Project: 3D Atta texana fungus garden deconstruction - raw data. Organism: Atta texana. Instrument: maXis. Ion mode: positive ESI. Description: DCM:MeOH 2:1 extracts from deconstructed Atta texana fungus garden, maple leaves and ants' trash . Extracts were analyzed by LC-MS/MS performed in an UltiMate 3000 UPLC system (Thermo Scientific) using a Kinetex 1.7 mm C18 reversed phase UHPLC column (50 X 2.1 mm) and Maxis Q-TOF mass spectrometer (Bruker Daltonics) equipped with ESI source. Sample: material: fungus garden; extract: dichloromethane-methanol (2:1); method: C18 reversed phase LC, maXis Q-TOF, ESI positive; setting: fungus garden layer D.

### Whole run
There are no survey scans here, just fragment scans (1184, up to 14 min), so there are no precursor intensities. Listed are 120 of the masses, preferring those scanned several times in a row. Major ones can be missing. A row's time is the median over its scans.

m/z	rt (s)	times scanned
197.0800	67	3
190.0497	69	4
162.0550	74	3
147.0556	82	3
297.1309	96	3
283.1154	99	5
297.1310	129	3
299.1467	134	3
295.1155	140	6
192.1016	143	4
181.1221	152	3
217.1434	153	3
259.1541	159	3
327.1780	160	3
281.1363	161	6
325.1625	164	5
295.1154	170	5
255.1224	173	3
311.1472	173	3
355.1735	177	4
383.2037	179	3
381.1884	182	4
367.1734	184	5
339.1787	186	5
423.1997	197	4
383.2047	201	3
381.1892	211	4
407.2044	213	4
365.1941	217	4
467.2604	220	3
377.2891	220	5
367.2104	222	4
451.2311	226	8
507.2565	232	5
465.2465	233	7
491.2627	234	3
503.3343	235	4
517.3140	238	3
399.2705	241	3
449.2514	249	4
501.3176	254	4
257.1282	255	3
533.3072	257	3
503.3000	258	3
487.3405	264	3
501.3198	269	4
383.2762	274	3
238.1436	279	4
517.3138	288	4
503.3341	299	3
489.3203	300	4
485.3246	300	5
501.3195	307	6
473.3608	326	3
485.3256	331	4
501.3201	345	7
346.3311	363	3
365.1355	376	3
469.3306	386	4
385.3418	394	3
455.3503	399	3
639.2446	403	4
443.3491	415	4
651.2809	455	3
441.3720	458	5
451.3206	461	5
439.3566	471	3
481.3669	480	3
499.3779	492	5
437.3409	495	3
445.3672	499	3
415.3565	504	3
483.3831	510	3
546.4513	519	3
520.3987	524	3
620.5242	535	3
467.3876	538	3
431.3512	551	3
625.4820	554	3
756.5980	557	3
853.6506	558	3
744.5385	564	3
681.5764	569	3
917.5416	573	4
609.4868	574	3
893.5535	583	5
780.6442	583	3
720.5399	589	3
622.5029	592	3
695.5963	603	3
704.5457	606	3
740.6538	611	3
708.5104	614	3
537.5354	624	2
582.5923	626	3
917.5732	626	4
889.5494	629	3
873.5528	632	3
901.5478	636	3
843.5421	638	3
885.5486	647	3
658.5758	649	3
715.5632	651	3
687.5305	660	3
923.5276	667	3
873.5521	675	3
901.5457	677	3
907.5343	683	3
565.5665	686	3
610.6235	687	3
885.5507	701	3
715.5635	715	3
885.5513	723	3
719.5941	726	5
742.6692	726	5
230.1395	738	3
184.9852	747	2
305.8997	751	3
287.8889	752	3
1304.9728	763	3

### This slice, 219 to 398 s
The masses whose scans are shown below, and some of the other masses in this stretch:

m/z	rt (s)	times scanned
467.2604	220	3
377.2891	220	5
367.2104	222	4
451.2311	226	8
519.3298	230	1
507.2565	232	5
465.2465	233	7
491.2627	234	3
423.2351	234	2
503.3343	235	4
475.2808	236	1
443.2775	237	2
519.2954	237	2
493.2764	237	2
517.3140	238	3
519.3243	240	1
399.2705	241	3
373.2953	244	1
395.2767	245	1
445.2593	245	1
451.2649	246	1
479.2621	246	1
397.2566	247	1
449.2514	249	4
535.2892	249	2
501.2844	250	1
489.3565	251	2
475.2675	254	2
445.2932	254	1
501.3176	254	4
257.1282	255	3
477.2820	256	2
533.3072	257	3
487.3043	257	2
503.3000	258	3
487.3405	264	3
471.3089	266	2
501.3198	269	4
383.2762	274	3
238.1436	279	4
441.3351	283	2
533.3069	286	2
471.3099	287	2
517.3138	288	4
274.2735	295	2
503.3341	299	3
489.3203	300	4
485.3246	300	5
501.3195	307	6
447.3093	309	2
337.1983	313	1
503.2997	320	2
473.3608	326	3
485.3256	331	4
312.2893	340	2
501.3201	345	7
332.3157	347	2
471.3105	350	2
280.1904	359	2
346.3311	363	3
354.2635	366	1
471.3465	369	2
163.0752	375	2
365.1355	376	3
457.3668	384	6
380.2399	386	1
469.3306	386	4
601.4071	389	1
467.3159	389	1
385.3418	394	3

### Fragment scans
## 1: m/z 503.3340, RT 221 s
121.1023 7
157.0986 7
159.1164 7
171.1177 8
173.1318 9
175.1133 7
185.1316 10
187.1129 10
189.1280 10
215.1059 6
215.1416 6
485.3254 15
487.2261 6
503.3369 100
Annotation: Tentative composition C30H47O6+. A better scan would help confirm this.

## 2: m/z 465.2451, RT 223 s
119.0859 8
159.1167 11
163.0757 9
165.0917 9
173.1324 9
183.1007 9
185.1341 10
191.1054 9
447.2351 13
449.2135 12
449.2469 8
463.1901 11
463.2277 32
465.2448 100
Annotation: Tentative composition C23H38NaO8+. (p = 0.82).
Annotated peaks:
465.2448 C23H38NaO8+ (precursor)
449.2135 C22H34NaO8+ (loss of CH4)
447.2351 C23H36NaO7+ (loss of H2O)
183.1007 C10H15O3+
173.1324 C13H17+
165.0917 C10H13O2+
163.0757 C10H11O2+
159.1167 C12H15+
119.0859 C9H11+

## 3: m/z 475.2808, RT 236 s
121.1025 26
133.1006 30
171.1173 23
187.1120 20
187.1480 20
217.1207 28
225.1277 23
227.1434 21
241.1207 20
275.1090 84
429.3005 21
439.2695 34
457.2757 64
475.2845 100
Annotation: Fragments with one fitting formula: 171.1173 C13H15+.

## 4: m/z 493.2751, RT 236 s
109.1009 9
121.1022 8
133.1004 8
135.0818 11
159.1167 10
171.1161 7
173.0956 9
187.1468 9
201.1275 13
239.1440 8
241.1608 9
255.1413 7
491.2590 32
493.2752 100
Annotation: Tentative composition C25H42NaO8+. A better scan would help confirm this. (p = 0.84).
Annotated peaks:
493.2752 C25H42NaO8+ (precursor)
239.1440 C17H19O+
201.1275 C14H17O+
173.0956 C12H13O+
171.1161 C13H15+
159.1167 C12H15+
109.1009 C8H13+

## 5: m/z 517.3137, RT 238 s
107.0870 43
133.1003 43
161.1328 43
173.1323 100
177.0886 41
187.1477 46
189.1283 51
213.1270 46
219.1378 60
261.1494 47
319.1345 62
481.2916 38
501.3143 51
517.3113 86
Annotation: Tentative composition C28H46NaO7+. A better scan would help confirm this. (p = 0.86).
Annotated peaks:
517.3113 C28H46NaO7+ (precursor)
261.1494 C16H21O3+
219.1378 C14H19O2+
213.1270 C15H17O+
187.1477 C14H19+
177.0886 C9H14NaO2+
173.1323 C13H17+
161.1328 C12H17+

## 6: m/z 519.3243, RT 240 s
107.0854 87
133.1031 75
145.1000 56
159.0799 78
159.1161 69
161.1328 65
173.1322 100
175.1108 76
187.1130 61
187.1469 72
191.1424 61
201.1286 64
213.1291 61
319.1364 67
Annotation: Tentative composition C29H47N2O4S+. (p = 0.51).
Annotated peaks:
319.1364 C18H23O3S+
191.1424 C13H19O+
175.1108 C12H15O+
173.1322 C13H17+
161.1328 C12H17+
159.1161 C12H15+
159.0799 C11H11O+
107.0854 C8H11+

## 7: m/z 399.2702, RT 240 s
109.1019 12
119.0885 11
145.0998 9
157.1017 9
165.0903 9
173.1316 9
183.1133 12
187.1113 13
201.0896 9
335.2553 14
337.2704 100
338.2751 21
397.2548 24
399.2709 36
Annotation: Tentative composition C20H40NaO6+. A better scan would help confirm this. (p = 0.79).
Annotated peaks:
399.2709 C20H40NaO6+ (precursor)
337.2704 C19H38NaO3+ (loss of CH2O3)
335.2553 C19H36NaO3+ (loss of CH2O2 + H2O)
187.1113 C13H15O+
173.1316 C13H17+
165.0903 C10H13O2+
157.1017 C12H13+
109.1019 C8H13+

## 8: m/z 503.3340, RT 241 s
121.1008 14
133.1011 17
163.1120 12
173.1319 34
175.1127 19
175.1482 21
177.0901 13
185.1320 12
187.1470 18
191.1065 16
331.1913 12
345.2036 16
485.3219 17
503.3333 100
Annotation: Composition C30H47O6+; not identified further. A better scan would help confirm this. (p = 0.91).
Annotated peaks:
503.3333 C30H47O6+ (precursor)
331.1913 C20H27O4+ (loss of C10H20O2)
191.1065 C12H15O2+
187.1470 C14H19+
185.1320 C14H17+
177.0901 C11H13O2+
175.1482 C13H19+
173.1319 C13H17+
163.1120 C11H15O+

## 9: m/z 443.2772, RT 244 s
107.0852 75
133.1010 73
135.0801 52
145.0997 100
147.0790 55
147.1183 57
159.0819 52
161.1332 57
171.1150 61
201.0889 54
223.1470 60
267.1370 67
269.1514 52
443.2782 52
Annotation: Tentative composition C27H39O5+. A better scan would help confirm this.

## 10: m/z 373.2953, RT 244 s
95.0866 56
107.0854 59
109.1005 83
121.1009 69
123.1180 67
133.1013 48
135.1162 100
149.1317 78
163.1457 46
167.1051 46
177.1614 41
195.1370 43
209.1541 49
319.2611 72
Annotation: Ion C21H41O5+, likely [M+H]+ of C21H40O5; structure open.

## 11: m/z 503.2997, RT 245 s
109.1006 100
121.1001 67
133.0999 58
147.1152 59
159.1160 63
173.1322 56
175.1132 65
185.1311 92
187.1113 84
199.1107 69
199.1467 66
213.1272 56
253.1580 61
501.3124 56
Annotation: Tentative composition C29H43O7+.

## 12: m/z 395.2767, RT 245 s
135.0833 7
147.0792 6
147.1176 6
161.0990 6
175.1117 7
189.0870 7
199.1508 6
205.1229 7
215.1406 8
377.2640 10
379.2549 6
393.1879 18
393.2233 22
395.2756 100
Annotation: Comes out with scan 10, and together they fit one molecule, C21H40O5, as [M+H]+ there and [M+Na]+ here. The ion is then C21H40NaO5+.

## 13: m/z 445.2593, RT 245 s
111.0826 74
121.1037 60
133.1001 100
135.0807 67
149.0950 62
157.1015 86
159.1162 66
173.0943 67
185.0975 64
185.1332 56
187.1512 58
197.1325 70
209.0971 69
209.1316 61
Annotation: Tentative composition C26H37O6+. A better scan would help confirm this. (p = 0.77).
Annotated peaks:
209.1316 C16H17+
197.1325 C15H17+
185.1332 C14H17+
159.1162 C12H15+
157.1015 C12H13+
149.0950 C10H13O+
135.0807 C9H11O+
Chance of each structure for C26H36O6 [M+H]+:
Bufotalin, CC(=O)OC1CC2(O)C3CCC4CC(O)CCC4(C)C3CCC2(C)C1c1ccc(=O)oc1 0.17
something else 0.83

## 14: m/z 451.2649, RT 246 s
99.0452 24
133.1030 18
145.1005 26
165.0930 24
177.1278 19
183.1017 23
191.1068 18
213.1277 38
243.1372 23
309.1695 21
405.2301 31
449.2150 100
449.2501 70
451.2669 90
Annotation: Fragments with one fitting formula: 145.1005 C11H13+.

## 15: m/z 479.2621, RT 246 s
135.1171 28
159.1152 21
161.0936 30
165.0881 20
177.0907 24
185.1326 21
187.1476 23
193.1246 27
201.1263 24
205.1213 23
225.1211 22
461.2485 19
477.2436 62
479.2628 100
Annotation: Tentative composition C24H40NaO8+. (p = 0.58).
Annotated peaks:
479.2628 C24H40NaO8+ (precursor)
461.2485 C24H38NaO7+ (loss of H2O)
205.1213 C13H17O2+
201.1263 C14H17O+
187.1476 C14H19+
185.1326 C14H17+
177.0907 C11H13O2+
165.0881 C8H14NaO2+
161.0936 C9H14NaO+
135.1171 C10H15+

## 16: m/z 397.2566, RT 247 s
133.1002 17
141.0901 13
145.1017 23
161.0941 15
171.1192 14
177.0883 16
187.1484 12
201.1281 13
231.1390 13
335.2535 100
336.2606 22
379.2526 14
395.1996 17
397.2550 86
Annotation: Fragments with one fitting formula: 145.1017 C11H13+.

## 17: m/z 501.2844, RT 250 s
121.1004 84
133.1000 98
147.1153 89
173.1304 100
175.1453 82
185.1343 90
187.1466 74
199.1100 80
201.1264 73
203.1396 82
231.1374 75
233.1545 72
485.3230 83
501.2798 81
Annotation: Tentative composition C29H41O7+.

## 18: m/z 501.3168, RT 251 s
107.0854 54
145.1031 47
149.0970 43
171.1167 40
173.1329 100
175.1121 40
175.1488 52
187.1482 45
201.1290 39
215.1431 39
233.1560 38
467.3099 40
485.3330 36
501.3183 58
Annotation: Tentative composition C28H46NaO6+. A better scan would help confirm this. (p = 0.75).
Annotated peaks:
501.3183 C28H46NaO6+ (precursor)
215.1431 C15H19O+
187.1482 C14H19+
175.1488 C13H19+
175.1121 C12H15O+
173.1329 C13H17+
171.1167 C13H15+
107.0854 C8H11+

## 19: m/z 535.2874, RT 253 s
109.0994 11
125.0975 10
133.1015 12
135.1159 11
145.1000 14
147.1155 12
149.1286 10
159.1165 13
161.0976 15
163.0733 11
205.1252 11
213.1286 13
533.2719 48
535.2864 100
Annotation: Tentative composition C29H43O9+. A better scan would help confirm this.

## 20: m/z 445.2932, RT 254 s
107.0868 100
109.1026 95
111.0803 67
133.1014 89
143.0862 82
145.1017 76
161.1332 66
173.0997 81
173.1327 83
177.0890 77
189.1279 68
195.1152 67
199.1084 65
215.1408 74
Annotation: Tentative composition C27H41O5+.

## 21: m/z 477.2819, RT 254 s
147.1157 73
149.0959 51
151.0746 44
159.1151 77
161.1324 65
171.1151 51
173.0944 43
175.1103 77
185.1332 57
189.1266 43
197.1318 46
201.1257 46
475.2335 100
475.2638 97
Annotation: Tentative composition C27H41O7+. A better scan would help confirm this. (p = 0.75).
Annotated peaks:
197.1318 C15H17+
189.1266 C13H17O+
185.1332 C14H17+
161.1324 C12H17+
151.0746 C9H11O2+
149.0959 C10H13O+
147.1157 C11H15+

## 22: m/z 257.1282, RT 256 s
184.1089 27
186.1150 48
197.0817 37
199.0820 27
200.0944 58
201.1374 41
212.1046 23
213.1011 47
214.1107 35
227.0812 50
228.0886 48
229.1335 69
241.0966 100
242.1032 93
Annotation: Tentative composition C15H17N2O2+. (p = 0.82).
Annotated peaks:
241.0966 C14H13N2O2+ (loss of CH4)
229.1335 C14H17N2O+ (loss of CO)
228.0886 C13H12N2O2+•
227.0812 C13H11N2O2+ (loss of C2H6)
214.1107 C13H14N2O+•
213.1011 C13H13N2O+ (loss of C2H4O)
201.1374 C13H17N2+ (loss of C2O2)
200.0944 C12H12N2O+•
186.1150 C12H14N2+•

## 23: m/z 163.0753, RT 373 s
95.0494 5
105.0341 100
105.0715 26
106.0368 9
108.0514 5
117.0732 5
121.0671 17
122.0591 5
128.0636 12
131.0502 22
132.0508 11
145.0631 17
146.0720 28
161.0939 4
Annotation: Ion C10H11O2+, likely [M+H]+ of C10H10O2; structure open. A better scan would help confirm this. (p = 0.91).
Annotated peaks:
146.0720 C10H10O+•
105.0341 C7H5O+ (loss of C3H6O)
95.0494 C6H7O+ (loss of C4H4O)
Chance of each structure for C10H10O2 [M+H]+:
Benzoylacetone, CC(=O)CC(=O)c1ccccc1 0.44
Allyl benzoate, C=CCOC(=O)c1ccccc1 0.09
1-ethyl-3-phenyl-2,4-dioxabicyclo[1.1.0]butane, CCC12OC1(c1ccccc1)O2 0.03
something else 0.44

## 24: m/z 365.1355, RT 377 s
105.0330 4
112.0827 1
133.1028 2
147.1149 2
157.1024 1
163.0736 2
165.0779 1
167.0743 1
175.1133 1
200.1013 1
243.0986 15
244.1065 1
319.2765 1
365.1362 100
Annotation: Tentative composition C20H22NaO5+. (p = 0.87).
Annotated peaks:
365.1362 C20H22NaO5+ (precursor)
243.0986 C13H16NaO3+ (loss of C7H6O2)
163.0736 C8H12NaO2+
105.0330 C7H5O+

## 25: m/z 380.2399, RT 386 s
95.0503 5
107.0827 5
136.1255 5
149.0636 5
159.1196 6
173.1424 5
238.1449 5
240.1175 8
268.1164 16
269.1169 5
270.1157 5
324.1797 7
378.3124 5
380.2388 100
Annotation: Tentative composition C19H35NNaO5+. A better scan would help confirm this.

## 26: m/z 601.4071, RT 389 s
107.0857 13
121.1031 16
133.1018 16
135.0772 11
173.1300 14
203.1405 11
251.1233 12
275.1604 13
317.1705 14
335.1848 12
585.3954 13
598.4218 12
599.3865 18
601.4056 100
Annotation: Tentative composition C34H58NaO7+.

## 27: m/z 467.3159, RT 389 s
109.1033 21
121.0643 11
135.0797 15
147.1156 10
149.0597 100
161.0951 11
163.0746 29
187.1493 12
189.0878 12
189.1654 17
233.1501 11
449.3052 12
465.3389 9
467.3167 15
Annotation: Tentative composition C30H43O4+. A better scan would help confirm this. (p = 0.87).
Annotated peaks:
467.3167 C30H43O4+ (precursor)
449.3052 C30H41O3+ (loss of H2O)
163.0746 C10H11O2+
161.0951 C11H13O+
149.0597 C9H9O2+
135.0797 C9H11O+
121.0643 C8H9O+

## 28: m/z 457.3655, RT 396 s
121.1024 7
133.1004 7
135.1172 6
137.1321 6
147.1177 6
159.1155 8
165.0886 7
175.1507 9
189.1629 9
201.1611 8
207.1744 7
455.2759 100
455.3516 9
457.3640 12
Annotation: Composition C30H49O3+; not identified further. A better scan would help confirm this. Much of the strong signal is not assigned to this ion.

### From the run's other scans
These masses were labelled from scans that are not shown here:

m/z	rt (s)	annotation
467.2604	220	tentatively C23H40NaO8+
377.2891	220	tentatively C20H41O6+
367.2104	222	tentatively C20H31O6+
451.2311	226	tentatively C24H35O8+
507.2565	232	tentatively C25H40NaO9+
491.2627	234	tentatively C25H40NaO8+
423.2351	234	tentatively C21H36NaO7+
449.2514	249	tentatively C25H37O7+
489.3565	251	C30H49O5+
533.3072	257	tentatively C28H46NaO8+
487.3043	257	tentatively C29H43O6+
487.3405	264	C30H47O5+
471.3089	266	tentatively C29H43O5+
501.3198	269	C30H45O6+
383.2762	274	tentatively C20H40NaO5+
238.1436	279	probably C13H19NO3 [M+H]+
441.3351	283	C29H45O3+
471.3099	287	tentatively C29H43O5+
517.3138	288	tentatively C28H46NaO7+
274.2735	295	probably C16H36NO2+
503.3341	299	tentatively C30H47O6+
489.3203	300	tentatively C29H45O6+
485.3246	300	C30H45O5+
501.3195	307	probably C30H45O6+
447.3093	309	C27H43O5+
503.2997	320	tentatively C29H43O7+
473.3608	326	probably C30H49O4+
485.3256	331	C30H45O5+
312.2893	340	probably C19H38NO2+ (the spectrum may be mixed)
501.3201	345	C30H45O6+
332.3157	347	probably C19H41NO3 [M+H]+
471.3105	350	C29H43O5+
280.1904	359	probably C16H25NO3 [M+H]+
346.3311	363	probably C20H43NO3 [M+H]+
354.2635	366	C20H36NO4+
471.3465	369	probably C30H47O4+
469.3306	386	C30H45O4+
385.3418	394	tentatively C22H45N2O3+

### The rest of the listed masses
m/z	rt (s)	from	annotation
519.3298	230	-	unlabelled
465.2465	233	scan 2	tentatively C23H38NaO8+
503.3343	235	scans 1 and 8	tentatively C30H47O6+
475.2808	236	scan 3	unlabelled
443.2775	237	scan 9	tentatively C27H39O5+
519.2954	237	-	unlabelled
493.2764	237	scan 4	tentatively C25H42NaO8+
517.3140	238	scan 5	tentatively C28H46NaO7+
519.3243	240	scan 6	tentatively C29H47N2O4S+
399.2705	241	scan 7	tentatively C20H40NaO6+
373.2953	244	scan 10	probably C21H40O5 [M+H]+
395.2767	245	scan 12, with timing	probably [M+Na]+ of the molecule that gives 373.2953 (C21H40O5)
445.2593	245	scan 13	tentatively C26H37O6+
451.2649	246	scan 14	unlabelled
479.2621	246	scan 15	tentatively C24H40NaO8+
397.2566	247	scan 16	unlabelled
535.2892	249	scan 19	tentatively C29H43O9+
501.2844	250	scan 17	tentatively C29H41O7+
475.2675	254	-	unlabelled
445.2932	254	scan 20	tentatively C27H41O5+
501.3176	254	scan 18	tentatively C28H46NaO6+
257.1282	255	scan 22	tentatively C15H17N2O2+
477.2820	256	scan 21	tentatively C27H41O7+
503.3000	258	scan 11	tentatively C29H43O7+
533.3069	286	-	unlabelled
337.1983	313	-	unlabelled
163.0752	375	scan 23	probably C10H10O2 [M+H]+
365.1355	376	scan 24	tentatively C20H22NaO5+
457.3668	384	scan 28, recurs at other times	probably C30H49O3+ (the spectrum may be mixed) (perhaps background, or a peak's tail)
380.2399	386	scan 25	tentatively C19H35NNaO5+
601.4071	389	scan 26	tentatively C34H58NaO7+
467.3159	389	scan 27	tentatively C30H43O4+

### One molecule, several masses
- At 244 s, 2 masses probably come from one molecule, C21H40O5: 373.2953 [M+H]+ and 395.2767 [M+Na]+.